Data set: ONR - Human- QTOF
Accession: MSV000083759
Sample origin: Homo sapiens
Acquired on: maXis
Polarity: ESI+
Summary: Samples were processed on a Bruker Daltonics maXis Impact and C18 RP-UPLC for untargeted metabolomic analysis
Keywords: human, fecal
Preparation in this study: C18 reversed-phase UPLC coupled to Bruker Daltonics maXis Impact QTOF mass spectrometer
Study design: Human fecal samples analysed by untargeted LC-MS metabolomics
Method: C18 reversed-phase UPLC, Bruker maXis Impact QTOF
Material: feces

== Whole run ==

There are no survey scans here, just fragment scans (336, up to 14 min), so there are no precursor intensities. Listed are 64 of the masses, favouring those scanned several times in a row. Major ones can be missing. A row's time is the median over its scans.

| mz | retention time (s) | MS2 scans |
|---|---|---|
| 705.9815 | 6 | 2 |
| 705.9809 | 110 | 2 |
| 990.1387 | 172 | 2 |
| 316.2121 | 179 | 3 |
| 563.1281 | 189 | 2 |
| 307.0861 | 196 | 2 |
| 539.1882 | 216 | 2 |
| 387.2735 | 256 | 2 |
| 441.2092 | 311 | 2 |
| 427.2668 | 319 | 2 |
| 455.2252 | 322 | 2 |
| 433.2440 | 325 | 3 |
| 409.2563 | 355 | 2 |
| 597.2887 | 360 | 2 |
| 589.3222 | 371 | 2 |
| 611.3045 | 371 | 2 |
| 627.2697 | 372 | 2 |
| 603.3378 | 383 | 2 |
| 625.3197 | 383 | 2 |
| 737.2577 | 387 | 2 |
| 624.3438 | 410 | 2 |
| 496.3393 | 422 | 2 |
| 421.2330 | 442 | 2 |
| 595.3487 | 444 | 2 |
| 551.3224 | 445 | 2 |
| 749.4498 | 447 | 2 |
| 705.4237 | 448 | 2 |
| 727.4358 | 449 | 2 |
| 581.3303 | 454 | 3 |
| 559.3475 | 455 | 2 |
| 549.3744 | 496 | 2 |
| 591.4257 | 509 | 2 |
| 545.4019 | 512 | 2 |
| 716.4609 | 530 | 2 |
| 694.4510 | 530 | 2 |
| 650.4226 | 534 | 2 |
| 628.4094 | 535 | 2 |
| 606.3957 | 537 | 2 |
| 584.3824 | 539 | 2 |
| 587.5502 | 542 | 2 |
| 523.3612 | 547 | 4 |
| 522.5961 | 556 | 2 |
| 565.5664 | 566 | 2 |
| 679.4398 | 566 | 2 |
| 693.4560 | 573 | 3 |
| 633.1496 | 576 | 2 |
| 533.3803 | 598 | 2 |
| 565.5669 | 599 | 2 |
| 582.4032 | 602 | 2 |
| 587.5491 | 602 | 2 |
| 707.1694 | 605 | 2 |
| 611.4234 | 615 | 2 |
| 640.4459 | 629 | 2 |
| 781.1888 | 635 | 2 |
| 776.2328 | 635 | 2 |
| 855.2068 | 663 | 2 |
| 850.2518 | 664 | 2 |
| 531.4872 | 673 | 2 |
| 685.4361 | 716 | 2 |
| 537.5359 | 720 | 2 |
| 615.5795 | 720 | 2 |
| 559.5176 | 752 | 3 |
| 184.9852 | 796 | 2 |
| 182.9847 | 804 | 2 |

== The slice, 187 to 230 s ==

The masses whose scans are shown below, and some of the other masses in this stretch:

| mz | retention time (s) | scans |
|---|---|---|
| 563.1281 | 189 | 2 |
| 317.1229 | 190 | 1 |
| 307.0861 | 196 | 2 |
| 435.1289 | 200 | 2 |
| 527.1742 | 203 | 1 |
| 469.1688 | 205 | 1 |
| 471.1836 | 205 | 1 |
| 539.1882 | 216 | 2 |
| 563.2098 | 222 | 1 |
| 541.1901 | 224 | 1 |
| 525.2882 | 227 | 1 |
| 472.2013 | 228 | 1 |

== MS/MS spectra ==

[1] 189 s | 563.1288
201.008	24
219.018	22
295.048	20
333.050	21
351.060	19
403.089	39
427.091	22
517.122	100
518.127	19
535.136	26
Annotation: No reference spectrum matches. No formula scored well. Mass differences fit CO to 535.136, CH2O2 to 517.122.

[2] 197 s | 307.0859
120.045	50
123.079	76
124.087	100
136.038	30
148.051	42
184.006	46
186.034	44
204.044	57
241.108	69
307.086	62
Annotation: Likely Cc1cc(C)nc(NS(=O)(=O)c2ccc(NC=O)cc2)n1 (C13H14N4O3S, [M+H]+). Confidence 0.72. Class: Benzene and substituted derivatives.
Chance of each structure for C13H14N4O3S [M+H]+: Cc1cc(C)nc(NS(=O)(=O)c2ccc(NC=O)cc2)n1 (0.72); something else (0.28)

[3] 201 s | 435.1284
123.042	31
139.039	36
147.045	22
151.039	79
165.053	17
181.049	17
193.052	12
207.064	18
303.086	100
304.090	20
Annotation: Ion C21H23O10+, likely [M+H]+ of C21H22O10; structure open. Confidence 0.86.
Chance of each structure for C21H22O10 [M+H]+: OCC1OC2(Cc3c(cc(O)c4c3OC(c3ccc(O)c(O)c3)C(O)C4)O2)C(O)C1O (0.10); Oc1ccc(C2Oc3c(c(O)cc4c3CC3(OCC(O)C(O)C3O)O4)CC2O)cc1O (0.08); something else (0.82)

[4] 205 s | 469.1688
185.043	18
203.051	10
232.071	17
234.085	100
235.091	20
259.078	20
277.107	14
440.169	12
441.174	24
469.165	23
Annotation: Ion C20H30NaO11+, likely [M+Na]+ of C20H30O11; structure open. This scan alone may not settle the call. Confidence 0.86.
Chance of each structure for C20H30O11 [M+Na]+: COc1cc(C=CCO)cc(OC)c1OC(CO)COC1OC(CO)C(O)C(O)C1O (0.33); something else (0.67)

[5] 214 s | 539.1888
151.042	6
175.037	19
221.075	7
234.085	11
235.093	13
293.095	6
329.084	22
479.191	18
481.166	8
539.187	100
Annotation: Tentative composition C27H32NaO10+. This scan alone may not settle the call. Confidence 0.75.

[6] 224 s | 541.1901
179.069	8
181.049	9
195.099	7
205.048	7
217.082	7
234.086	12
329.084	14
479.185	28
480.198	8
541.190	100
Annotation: Ion C23H34NaO13+, likely [M+Na]+ of C23H34O13; structure open. Confidence 0.94. Class: Saccharolipids.

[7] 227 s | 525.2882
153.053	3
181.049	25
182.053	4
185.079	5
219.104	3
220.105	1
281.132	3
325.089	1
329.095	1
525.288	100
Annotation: Likely undecaethylene glycol, OCCOCCOCCOCCOCCOCCOCCOCCOCCOCCOCCO (C22H46O12, [M+Na]+). This ion alone may not settle the call. Confidence 0.77.

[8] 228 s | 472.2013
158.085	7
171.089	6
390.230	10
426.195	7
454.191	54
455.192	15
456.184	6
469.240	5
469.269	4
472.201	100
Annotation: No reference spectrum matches. No formula scored well. Mass differences fit H2O to 454.191, CH2O2 to 426.195.

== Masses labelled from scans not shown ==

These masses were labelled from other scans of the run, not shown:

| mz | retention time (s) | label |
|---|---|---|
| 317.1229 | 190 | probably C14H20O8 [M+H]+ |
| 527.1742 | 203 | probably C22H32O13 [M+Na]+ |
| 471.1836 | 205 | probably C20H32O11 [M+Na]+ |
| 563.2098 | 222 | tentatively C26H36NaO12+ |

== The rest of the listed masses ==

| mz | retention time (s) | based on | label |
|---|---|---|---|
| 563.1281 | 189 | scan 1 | not assigned |
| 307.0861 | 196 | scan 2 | likely Cc1cc(C)nc(NS(=O)(=O)c2ccc(NC=O)cc2)n1, C13H14N4O3S [M+H]+ |
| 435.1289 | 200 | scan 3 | probably C21H22O10 [M+H]+ |
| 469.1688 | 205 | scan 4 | probably C20H30O11 [M+Na]+ |
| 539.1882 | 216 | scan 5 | tentatively C27H32NaO10+ |
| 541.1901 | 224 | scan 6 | probably C23H34O13 [M+Na]+ |
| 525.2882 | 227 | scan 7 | likely undecaethylene glycol, C22H46O12 [M+Na]+, usually a lab contaminant |
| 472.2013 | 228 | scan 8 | not assigned |